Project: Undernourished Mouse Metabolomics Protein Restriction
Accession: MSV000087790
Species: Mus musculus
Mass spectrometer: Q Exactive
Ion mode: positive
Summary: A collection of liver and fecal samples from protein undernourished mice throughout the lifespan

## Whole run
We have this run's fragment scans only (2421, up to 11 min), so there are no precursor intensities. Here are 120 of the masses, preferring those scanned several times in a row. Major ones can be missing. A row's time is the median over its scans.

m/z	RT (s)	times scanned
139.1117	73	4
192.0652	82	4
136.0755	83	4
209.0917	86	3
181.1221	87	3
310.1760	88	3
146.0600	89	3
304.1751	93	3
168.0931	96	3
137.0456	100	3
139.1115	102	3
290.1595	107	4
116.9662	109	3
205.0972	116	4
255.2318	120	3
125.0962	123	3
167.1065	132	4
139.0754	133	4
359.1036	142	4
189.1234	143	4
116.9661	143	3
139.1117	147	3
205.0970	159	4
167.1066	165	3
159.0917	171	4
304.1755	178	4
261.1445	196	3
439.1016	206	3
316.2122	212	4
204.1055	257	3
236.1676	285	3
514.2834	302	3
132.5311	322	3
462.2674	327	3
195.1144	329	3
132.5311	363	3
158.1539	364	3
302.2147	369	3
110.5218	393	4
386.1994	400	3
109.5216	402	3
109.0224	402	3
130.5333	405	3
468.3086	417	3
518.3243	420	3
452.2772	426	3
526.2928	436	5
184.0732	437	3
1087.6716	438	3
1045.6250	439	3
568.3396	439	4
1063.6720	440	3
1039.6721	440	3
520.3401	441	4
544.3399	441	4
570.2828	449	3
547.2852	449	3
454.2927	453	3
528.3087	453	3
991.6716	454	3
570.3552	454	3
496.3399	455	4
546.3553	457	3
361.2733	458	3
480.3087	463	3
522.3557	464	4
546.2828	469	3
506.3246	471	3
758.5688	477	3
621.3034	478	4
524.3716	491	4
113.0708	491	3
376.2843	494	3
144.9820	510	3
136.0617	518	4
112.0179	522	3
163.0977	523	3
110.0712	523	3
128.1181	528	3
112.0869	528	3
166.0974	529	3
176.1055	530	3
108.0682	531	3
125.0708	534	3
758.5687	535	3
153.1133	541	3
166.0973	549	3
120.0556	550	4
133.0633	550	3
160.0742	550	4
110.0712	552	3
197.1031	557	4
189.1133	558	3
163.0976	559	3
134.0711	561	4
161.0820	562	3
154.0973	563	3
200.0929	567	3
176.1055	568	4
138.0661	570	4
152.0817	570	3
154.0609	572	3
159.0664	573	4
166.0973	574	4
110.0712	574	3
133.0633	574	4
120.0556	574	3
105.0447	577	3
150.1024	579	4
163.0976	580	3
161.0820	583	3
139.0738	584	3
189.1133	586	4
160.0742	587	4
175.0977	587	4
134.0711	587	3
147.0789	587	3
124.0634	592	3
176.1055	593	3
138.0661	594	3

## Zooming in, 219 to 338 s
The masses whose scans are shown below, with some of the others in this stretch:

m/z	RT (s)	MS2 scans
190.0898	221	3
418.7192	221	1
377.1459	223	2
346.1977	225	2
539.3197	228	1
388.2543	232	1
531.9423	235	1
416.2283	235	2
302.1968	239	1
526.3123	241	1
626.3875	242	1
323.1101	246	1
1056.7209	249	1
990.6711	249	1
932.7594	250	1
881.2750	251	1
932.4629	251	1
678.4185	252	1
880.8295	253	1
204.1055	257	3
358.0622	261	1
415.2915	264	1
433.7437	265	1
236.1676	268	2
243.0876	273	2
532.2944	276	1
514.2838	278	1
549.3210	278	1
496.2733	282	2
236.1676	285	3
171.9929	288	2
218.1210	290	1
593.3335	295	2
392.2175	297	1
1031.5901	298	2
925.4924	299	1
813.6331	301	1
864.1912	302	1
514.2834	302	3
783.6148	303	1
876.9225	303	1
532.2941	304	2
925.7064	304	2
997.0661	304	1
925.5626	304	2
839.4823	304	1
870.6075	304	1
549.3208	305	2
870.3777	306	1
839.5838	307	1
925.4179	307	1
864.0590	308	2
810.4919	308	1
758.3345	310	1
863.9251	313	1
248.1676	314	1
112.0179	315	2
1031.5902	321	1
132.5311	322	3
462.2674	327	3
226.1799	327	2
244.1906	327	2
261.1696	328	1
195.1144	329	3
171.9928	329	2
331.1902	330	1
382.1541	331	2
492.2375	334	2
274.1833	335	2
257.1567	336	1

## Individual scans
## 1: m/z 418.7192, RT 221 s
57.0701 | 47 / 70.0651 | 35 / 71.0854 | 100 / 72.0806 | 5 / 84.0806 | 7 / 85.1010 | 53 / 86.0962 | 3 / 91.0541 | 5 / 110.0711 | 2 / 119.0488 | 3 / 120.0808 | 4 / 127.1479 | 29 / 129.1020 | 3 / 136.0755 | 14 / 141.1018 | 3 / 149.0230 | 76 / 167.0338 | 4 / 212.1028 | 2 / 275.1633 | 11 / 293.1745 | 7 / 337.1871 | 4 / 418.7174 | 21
Small ions: 136.0755 C8H10NO+, 127.1479 C9H19+, 85.1010 C6H13+, 84.0806 C5H10N+, 72.0806 C4H10N+, 71.0854 C5H11+, 70.0651 C4H8N+, 57.0701 C4H9+.

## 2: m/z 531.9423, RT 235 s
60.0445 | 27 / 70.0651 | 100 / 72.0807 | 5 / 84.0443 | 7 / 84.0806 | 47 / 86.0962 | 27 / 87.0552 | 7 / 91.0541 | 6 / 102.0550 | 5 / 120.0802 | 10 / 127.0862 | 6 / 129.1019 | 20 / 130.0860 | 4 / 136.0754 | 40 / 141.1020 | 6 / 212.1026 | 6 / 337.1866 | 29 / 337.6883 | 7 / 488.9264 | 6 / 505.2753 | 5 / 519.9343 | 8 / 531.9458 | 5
Small ions: 141.1020 C7H13N2O+, 136.0754 C8H10NO+, 129.1019 C6H13N2O+, 127.0862 C6H11N2O+, 120.0802 C8H10N+, 102.0550 C4H8NO2+, 91.0541 C7H7+, 87.0552 C3H7N2O+, 86.0962 C5H12N+, 84.0806 C5H10N+, 84.0443 C4H6NO+, 72.0807 C4H10N+, 70.0651 C4H8N+, 60.0445 C2H6NO+.

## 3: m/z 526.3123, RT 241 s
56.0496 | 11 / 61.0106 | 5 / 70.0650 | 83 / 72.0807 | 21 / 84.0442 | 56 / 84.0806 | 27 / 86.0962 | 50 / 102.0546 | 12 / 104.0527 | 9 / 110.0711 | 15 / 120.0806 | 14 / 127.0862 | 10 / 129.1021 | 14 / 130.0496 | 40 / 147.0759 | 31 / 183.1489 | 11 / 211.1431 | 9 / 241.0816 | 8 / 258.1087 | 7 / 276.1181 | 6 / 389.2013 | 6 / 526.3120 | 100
Tentative composition C26H44N3O8+. (p = 0.52).
Assigned peaks: 526.3120 precursor; 276.1181 C10H18N3O6+; 258.1087 C10H16N3O5+; 241.0816 C10H13N2O5+; 211.1431 C11H19N2O2+; 183.1489 C10H19N2O+; 147.0759 C5H11N2O3+; 130.0496 C5H8NO3+; 129.1021 C6H13N2O+; 127.0862 C6H11N2O+; 120.0806 C8H10N+; 110.0711 C5H8N3+; 102.0546 C4H8NO2+; 86.0962 C5H12N+; 84.0806 C5H10N+; 84.0442 C4H6NO+; 72.0807 C4H10N+; 70.0650 C4H8N+; 56.0496 C3H6N+

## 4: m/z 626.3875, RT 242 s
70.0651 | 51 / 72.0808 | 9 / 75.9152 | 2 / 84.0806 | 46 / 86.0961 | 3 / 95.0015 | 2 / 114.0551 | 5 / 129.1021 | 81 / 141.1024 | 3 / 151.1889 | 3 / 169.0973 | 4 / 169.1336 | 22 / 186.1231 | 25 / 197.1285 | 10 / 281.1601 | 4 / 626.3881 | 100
Tentative composition C29H52N7O8+. (p = 0.75).
Assigned peaks: 626.3881 precursor; 281.1601 C13H21N4O3+; 197.1285 C10H17N2O2+; 186.1231 C8H16N3O2+; 169.1336 C9H17N2O+; 169.0973 C8H13N2O2+; 129.1021 C6H13N2O+; 114.0551 C5H8NO2+; 84.0806 C5H10N+; 72.0808 C4H10N+; 70.0651 C4H8N+

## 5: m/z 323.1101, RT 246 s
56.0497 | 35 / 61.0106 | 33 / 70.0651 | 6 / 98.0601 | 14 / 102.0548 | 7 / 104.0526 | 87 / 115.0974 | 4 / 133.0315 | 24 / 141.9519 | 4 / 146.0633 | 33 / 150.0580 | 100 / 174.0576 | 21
[M+H]+ of C12H22N2O4S2; probably CSCCC(NC(=O)C(CCSC)NC(C)=O)C(=O)O or a near isomer. (p = 0.76).
Assigned peaks: 174.0576 C7H12NO2S+; 150.0580 C5H12NO2S+; 146.0633 C6H12NOS+; 133.0315 C5H9O2S+; 104.0526 C4H10NS+; 102.0548 C4H8NO2+; 98.0601 C5H8NO+; 70.0651 C4H8N+; 61.0106 C2H5S+; 56.0497 C3H6N+

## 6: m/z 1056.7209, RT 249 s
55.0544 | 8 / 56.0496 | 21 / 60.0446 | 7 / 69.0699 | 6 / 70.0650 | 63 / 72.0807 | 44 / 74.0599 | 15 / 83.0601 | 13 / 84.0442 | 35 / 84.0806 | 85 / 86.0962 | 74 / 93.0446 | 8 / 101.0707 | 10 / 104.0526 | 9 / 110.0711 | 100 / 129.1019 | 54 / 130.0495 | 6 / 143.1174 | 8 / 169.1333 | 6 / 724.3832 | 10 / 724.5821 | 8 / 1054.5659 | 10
Small ions: 169.1333 C9H17N2O+, 143.1174 C7H15N2O+, 130.0495 C5H8NO3+, 129.1019 C6H13N2O+, 110.0711 C5H8N3+, 101.0707 C4H9N2O+, 93.0446 C5H5N2+, 86.0962 C5H12N+, 84.0806 C5H10N+, 84.0442 C4H6NO+, 83.0601 C4H7N2+, 74.0599 C3H8NO+, 72.0807 C4H10N+, 70.0650 C4H8N+, 69.0699 C5H9+, 60.0446 C2H6NO+, 56.0496 C3H6N+, 55.0544 C4H7+.

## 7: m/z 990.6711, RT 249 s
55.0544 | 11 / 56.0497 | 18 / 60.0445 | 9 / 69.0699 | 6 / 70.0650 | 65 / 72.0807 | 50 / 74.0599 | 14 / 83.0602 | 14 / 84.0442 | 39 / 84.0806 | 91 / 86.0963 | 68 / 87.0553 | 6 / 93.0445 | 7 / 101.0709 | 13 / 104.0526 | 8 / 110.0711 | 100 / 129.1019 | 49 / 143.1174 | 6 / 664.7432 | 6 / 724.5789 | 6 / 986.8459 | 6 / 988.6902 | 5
Small ions: 143.1174 C7H15N2O+, 129.1019 C6H13N2O+, 110.0711 C5H8N3+, 101.0709 C4H9N2O+, 93.0445 C5H5N2+, 87.0553 C3H7N2O+, 86.0963 C5H12N+, 84.0806 C5H10N+, 84.0442 C4H6NO+, 83.0602 C4H7N2+, 74.0599 C3H8NO+, 72.0807 C4H10N+, 70.0650 C4H8N+, 69.0699 C5H9+, 60.0445 C2H6NO+, 56.0497 C3H6N+, 55.0544 C4H7+.

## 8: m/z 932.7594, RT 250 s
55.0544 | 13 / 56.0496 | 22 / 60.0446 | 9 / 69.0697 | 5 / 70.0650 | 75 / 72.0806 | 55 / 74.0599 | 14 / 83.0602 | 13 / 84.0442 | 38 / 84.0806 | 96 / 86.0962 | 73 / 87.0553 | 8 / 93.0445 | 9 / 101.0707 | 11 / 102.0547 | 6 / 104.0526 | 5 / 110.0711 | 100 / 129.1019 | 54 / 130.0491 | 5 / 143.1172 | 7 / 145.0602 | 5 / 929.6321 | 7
Small ions: 145.0602 C5H9N2O3+, 143.1172 C7H15N2O+, 129.1019 C6H13N2O+, 110.0711 C5H8N3+, 102.0547 C4H8NO2+, 101.0707 C4H9N2O+, 93.0445 C5H5N2+, 87.0553 C3H7N2O+, 86.0962 C5H12N+, 84.0806 C5H10N+, 84.0442 C4H6NO+, 83.0602 C4H7N2+, 74.0599 C3H8NO+, 72.0806 C4H10N+, 70.0650 C4H8N+, 69.0697 C5H9+, 60.0446 C2H6NO+, 56.0496 C3H6N+, 55.0544 C4H7+.

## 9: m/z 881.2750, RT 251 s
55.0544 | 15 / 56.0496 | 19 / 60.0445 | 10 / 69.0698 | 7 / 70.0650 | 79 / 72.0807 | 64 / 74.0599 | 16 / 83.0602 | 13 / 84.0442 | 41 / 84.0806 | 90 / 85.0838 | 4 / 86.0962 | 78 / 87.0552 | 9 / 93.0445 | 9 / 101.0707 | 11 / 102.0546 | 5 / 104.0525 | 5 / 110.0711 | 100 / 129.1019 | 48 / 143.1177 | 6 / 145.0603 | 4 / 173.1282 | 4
Small ions: 143.1177 C7H15N2O+, 129.1019 C6H13N2O+, 110.0711 C5H8N3+, 102.0546 C4H8NO2+, 101.0707 C4H9N2O+, 93.0445 C5H5N2+, 87.0552 C3H7N2O+, 86.0962 C5H12N+, 84.0806 C5H10N+, 84.0442 C4H6NO+, 83.0602 C4H7N2+, 74.0599 C3H8NO+, 72.0807 C4H10N+, 70.0650 C4H8N+, 69.0698 C5H9+, 60.0445 C2H6NO+, 56.0496 C3H6N+, 55.0544 C4H7+.

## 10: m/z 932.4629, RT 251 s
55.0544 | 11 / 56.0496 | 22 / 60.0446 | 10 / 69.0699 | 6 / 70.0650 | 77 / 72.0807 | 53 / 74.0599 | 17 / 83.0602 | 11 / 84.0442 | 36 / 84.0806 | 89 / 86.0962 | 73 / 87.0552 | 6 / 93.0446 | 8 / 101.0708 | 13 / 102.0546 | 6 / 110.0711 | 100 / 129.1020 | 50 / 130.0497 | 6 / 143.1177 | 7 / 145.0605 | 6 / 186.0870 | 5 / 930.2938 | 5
Small ions: 145.0605 C5H9N2O3+, 143.1177 C7H15N2O+, 130.0497 C5H8NO3+, 129.1020 C6H13N2O+, 110.0711 C5H8N3+, 102.0546 C4H8NO2+, 101.0708 C4H9N2O+, 93.0446 C5H5N2+, 87.0552 C3H7N2O+, 86.0962 C5H12N+, 84.0806 C5H10N+, 84.0442 C4H6NO+, 83.0602 C4H7N2+, 74.0599 C3H8NO+, 72.0807 C4H10N+, 70.0650 C4H8N+, 69.0699 C5H9+, 60.0446 C2H6NO+, 56.0496 C3H6N+, 55.0544 C4H7+.

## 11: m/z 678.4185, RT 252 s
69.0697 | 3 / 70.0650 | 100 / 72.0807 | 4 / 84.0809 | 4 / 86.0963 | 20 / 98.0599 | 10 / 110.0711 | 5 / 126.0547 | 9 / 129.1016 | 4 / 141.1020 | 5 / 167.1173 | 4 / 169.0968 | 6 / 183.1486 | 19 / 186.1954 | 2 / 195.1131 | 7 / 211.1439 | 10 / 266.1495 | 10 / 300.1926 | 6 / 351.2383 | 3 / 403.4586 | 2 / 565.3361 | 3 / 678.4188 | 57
Small ions: 169.0968 C8H13N2O2+, 126.0547 C6H8NO2+, 110.0711 C5H8N3+, 98.0599 C5H8NO+, 86.0963 C5H12N+, 70.0650 C4H8N+. Ranked ion formulas (unconfirmed): C33H56N7O8+ 0.12.

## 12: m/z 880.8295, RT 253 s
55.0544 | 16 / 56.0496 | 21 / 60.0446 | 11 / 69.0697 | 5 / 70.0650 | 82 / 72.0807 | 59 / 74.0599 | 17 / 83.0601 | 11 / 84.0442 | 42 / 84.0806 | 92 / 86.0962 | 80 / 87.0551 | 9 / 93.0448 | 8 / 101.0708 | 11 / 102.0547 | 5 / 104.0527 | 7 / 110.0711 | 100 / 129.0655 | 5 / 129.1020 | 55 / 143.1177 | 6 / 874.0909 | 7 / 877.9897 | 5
Small ions: 143.1177 C7H15N2O+, 129.1020 C6H13N2O+, 129.0655 C5H9N2O2+, 110.0711 C5H8N3+, 102.0547 C4H8NO2+, 101.0708 C4H9N2O+, 93.0448 C5H5N2+, 87.0551 C3H7N2O+, 86.0962 C5H12N+, 84.0806 C5H10N+, 84.0442 C4H6NO+, 83.0601 C4H7N2+, 74.0599 C3H8NO+, 72.0807 C4H10N+, 70.0650 C4H8N+, 60.0446 C2H6NO+, 56.0496 C3H6N+, 55.0544 C4H7+.

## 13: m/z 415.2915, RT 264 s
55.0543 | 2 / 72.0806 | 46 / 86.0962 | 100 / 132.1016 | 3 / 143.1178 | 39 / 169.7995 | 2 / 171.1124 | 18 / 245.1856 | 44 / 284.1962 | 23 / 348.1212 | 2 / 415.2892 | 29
Tentatively CC(C)CC(NC(=O)C(CC(C)C)NC(=O)C(NC(=O)C(C)N)C(C)C)C(=O)O or a related isomer (C20H38N4O5, [M+H]+). (p = 0.51).
Assigned peaks: 415.2892 precursor; 284.1962 C14H26N3O3+; 245.1856 C12H25N2O3+; 171.1124 C8H15N2O2+; 143.1178 C7H15N2O+; 86.0962 C5H12N+; 72.0806 C4H10N+

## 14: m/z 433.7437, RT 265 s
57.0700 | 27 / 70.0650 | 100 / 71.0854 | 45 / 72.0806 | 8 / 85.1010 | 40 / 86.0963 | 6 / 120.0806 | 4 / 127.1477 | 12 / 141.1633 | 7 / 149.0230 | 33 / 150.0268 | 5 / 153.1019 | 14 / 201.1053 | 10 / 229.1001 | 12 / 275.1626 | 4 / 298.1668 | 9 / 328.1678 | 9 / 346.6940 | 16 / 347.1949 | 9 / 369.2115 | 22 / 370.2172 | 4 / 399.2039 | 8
Small ions: 153.1019 C8H13N2O+, 141.1633 C10H21+, 127.1477 C9H19+, 86.0963 C5H12N+, 85.1010 C6H13+, 72.0806 C4H10N+, 71.0854 C5H11+, 70.0650 C4H8N+, 57.0700 C4H9+.

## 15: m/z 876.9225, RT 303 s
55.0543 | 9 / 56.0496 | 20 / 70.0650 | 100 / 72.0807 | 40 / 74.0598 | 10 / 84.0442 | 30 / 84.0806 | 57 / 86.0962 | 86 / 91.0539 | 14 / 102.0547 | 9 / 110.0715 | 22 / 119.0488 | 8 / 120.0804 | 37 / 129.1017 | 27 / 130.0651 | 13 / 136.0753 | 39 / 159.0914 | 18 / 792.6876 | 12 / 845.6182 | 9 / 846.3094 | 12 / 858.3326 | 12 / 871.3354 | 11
Small ions: 159.0914 C10H11N2+, 136.0753 C8H10NO+, 130.0651 C9H8N+, 129.1017 C6H13N2O+, 120.0804 C8H10N+, 110.0715 C5H8N3+, 102.0547 C4H8NO2+, 91.0539 C7H7+, 86.0962 C5H12N+, 84.0806 C5H10N+, 84.0442 C4H6NO+, 74.0598 C3H8NO+, 72.0807 C4H10N+, 70.0650 C4H8N+, 56.0496 C3H6N+, 55.0543 C4H7+.

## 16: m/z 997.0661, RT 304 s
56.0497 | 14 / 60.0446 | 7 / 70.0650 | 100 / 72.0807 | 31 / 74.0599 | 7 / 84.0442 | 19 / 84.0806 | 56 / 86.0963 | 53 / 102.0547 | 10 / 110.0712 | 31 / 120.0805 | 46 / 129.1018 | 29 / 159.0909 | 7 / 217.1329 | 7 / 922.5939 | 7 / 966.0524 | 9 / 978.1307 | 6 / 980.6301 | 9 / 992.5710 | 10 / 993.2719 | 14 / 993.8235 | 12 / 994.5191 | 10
Small ions: 129.1018 C6H13N2O+, 120.0805 C8H10N+, 110.0712 C5H8N3+, 102.0547 C4H8NO2+, 86.0963 C5H12N+, 84.0806 C5H10N+, 84.0442 C4H6NO+, 74.0599 C3H8NO+, 72.0807 C4H10N+, 70.0650 C4H8N+, 60.0446 C2H6NO+, 56.0497 C3H6N+.

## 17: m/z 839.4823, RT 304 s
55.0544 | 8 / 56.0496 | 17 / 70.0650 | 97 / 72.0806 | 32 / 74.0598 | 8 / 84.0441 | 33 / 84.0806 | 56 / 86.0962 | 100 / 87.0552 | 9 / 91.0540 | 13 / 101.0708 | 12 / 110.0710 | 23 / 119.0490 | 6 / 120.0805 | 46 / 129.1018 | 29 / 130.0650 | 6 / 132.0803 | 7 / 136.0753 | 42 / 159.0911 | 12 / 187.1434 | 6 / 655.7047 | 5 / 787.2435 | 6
Small ions: 159.0911 C10H11N2+, 136.0753 C8H10NO+, 132.0803 C9H10N+, 130.0650 C9H8N+, 129.1018 C6H13N2O+, 120.0805 C8H10N+, 110.0710 C5H8N3+, 101.0708 C4H9N2O+, 91.0540 C7H7+, 87.0552 C3H7N2O+, 86.0962 C5H12N+, 84.0806 C5H10N+, 84.0441 C4H6NO+, 74.0598 C3H8NO+, 72.0806 C4H10N+, 70.0650 C4H8N+, 56.0496 C3H6N+, 55.0544 C4H7+.

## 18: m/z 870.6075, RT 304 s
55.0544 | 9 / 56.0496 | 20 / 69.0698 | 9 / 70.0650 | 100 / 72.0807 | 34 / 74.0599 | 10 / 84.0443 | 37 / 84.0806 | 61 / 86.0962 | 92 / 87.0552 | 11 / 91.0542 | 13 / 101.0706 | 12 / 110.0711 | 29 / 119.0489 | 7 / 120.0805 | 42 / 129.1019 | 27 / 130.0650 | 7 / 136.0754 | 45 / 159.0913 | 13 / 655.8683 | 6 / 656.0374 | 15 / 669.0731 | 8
Small ions: 159.0913 C10H11N2+, 136.0754 C8H10NO+, 130.0650 C9H8N+, 129.1019 C6H13N2O+, 120.0805 C8H10N+, 110.0711 C5H8N3+, 101.0706 C4H9N2O+, 91.0542 C7H7+, 87.0552 C3H7N2O+, 86.0962 C5H12N+, 84.0806 C5H10N+, 84.0443 C4H6NO+, 74.0599 C3H8NO+, 72.0807 C4H10N+, 70.0650 C4H8N+, 69.0698 C5H9+, 56.0496 C3H6N+, 55.0544 C4H7+.

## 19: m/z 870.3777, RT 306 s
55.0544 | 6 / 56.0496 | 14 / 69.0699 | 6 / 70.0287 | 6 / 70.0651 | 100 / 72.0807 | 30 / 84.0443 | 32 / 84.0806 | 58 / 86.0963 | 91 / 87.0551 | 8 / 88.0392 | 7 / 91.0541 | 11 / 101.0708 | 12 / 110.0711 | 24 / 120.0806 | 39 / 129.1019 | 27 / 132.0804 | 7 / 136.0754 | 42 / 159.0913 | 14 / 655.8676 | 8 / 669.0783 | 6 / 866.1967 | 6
Small ions: 159.0913 C10H11N2+, 136.0754 C8H10NO+, 132.0804 C9H10N+, 129.1019 C6H13N2O+, 120.0806 C8H10N+, 110.0711 C5H8N3+, 101.0708 C4H9N2O+, 91.0541 C7H7+, 88.0392 C3H6NO2+, 87.0551 C3H7N2O+, 86.0963 C5H12N+, 84.0806 C5H10N+, 84.0443 C4H6NO+, 72.0807 C4H10N+, 70.0651 C4H8N+, 70.0287 C3H4NO+, 69.0699 C5H9+, 56.0496 C3H6N+, 55.0544 C4H7+.

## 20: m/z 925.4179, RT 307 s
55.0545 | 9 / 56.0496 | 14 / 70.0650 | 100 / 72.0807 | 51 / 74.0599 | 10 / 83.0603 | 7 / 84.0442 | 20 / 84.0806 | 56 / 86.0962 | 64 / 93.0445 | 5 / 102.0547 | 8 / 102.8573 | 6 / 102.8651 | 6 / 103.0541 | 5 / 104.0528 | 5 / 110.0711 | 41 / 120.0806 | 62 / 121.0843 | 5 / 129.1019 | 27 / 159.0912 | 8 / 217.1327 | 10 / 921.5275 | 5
Small ions: 159.0912 C10H11N2+, 129.1019 C6H13N2O+, 120.0806 C8H10N+, 110.0711 C5H8N3+, 103.0541 C8H7+, 102.0547 C4H8NO2+, 93.0445 C5H5N2+, 86.0962 C5H12N+, 84.0806 C5H10N+, 84.0442 C4H6NO+, 83.0603 C4H7N2+, 74.0599 C3H8NO+, 72.0807 C4H10N+, 70.0650 C4H8N+, 56.0496 C3H6N+, 55.0545 C4H7+.

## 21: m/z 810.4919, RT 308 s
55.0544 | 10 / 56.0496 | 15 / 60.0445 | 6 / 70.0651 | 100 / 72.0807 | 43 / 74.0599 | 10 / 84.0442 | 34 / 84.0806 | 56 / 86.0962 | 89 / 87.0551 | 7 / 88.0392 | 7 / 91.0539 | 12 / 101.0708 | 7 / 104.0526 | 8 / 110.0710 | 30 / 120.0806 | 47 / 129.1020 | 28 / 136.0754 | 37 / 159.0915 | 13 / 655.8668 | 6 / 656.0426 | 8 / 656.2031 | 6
Small ions: 159.0915 C10H11N2+, 136.0754 C8H10NO+, 129.1020 C6H13N2O+, 120.0806 C8H10N+, 110.0710 C5H8N3+, 101.0708 C4H9N2O+, 91.0539 C7H7+, 88.0392 C3H6NO2+, 87.0551 C3H7N2O+, 86.0962 C5H12N+, 84.0806 C5H10N+, 84.0442 C4H6NO+, 74.0599 C3H8NO+, 72.0807 C4H10N+, 70.0651 C4H8N+, 60.0445 C2H6NO+, 56.0496 C3H6N+, 55.0544 C4H7+.

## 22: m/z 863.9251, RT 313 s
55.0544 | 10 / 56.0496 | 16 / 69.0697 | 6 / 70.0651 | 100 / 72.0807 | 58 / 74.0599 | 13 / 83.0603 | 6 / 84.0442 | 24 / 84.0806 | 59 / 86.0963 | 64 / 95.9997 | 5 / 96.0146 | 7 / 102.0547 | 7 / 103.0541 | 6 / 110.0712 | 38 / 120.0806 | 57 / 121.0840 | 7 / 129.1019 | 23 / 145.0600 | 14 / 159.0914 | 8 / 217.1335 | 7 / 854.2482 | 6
Small ions: 159.0914 C10H11N2+, 129.1019 C6H13N2O+, 120.0806 C8H10N+, 110.0712 C5H8N3+, 103.0541 C8H7+, 102.0547 C4H8NO2+, 86.0963 C5H12N+, 84.0806 C5H10N+, 84.0442 C4H6NO+, 83.0603 C4H7N2+, 74.0599 C3H8NO+, 72.0807 C4H10N+, 70.0651 C4H8N+, 69.0697 C5H9+, 56.0496 C3H6N+, 55.0544 C4H7+.

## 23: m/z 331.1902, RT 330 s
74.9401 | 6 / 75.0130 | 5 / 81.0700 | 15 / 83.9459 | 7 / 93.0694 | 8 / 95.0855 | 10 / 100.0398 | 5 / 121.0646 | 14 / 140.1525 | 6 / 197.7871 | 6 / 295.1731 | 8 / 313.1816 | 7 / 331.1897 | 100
Ion formula C20H27O4+; adduct and structure open.

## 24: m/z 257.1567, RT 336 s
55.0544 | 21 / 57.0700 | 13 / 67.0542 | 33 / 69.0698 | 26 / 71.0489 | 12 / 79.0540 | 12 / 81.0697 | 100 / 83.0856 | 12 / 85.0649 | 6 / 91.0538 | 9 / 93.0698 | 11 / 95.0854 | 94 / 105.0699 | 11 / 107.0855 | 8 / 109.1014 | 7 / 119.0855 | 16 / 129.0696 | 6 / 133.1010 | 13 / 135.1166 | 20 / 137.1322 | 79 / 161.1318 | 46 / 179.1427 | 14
Tentative composition C14H25O2S+. (p = 0.70).
Assigned peaks: 179.1427 C12H19O+ (C2H6OS lost); 161.1318 C12H17+; 137.1322 C10H17+; 135.1166 C10H15+; 133.1010 C10H13+; 129.0696 C10H9+; 119.0855 C9H11+; 109.1014 C8H13+; 107.0855 C8H11+; 105.0699 C8H9+; 95.0854 C7H11+; 93.0698 C7H9+; 91.0538 C7H7+; 85.0649 C5H9O+; 83.0856 C6H11+; 81.0697 C6H9+; 79.0540 C6H7+; 71.0489 C4H7O+; 69.0698 C5H9+; 67.0542 C5H7+; 57.0700 C4H9+; 55.0544 C4H7+

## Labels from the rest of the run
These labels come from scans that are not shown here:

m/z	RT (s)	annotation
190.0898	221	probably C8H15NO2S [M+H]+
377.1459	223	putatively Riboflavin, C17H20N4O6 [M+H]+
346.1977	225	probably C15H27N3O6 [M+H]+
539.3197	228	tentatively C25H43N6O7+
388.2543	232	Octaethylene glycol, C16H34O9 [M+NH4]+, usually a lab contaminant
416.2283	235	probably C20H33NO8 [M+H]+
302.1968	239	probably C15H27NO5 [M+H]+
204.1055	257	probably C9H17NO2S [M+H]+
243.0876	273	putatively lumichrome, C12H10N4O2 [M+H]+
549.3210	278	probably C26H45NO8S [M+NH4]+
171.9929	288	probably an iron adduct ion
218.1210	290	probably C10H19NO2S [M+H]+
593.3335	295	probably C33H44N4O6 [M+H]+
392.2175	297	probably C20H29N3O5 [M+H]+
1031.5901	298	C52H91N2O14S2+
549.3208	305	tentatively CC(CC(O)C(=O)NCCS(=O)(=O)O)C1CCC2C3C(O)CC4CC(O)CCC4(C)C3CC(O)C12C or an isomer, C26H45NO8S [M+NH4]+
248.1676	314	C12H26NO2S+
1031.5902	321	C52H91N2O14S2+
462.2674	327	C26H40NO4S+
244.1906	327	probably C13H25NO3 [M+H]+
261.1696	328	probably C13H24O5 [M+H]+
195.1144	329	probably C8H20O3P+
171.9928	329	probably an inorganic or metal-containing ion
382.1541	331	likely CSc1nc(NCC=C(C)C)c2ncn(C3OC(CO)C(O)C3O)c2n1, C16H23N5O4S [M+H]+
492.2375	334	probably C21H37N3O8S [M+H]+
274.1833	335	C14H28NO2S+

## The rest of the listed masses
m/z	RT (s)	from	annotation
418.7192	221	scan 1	unknown
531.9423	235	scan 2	unknown
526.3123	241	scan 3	tentatively C26H44N3O8+
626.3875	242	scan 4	tentatively C29H52N7O8+
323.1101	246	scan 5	likely CSCCC(NC(=O)C(CCSC)NC(C)=O)C(=O)O or an isomer, C12H22N2O4S2 [M+H]+
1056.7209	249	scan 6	unknown
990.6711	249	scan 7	unknown
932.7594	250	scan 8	unknown
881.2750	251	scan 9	unknown
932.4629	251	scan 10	unknown
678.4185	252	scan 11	unknown
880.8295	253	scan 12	unknown
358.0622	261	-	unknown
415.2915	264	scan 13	tentatively CC(C)CC(NC(=O)C(CC(C)C)NC(=O)C(NC(=O)C(C)N)C(C)C)C(=O)O or an isomer, C20H38N4O5 [M+H]+
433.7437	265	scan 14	unknown
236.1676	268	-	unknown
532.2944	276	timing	probably [M+H]+ of the molecule that gives 549.3210 (C26H45NO8S)
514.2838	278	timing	probably [M+H-H2O]+ of the molecule that gives 549.3210 (C26H45NO8S)
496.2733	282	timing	probably [M+H-2H2O]+ of the molecule that gives 549.3210 (C26H45NO8S)
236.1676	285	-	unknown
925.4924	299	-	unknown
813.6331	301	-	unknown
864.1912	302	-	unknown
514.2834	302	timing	probably [M+H-H2O]+ of the molecule that gives 549.3208 (C26H45NO8S)
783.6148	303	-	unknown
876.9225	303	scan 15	unknown
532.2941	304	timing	probably [M+H]+ of the molecule that gives 549.3208 (C26H45NO8S)
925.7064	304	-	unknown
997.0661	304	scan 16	unknown
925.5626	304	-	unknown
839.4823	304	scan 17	unknown
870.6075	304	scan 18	unknown
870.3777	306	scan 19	unknown
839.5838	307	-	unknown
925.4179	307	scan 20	unknown
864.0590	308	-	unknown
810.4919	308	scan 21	unknown
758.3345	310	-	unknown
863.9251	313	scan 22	unknown
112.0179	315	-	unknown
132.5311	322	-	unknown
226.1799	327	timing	probably [M+H-H2O]+ of the molecule that gives 244.1906 (C13H25NO3)
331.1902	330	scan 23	probably C20H27O4+
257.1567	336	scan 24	tentatively C14H25O2S+

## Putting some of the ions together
- At 278 s, 4 masses probably come from one molecule, C26H45NO8S: 549.3210 [M+NH4]+, 532.2944 [M+H]+, 514.2838 [M+H-H2O]+ and 496.2733 [M+H-2H2O]+.
- At 305 s, 3 masses probably come from one molecule, tentatively CC(CC(O)C(=O)NCCS(=O)(=O)O)C1CCC2C3C(O)CC4CC(O)CCC4(C)C3CC(O)C12C or an isomer (C26H45NO8S): 549.3208 [M+NH4]+, 532.2941 [M+H]+ and 514.2834 [M+H-H2O]+.
- At 327 s, 2 masses probably come from one molecule, C13H25NO3: 244.1906 [M+H]+ and 226.1799 [M+H-H2O]+.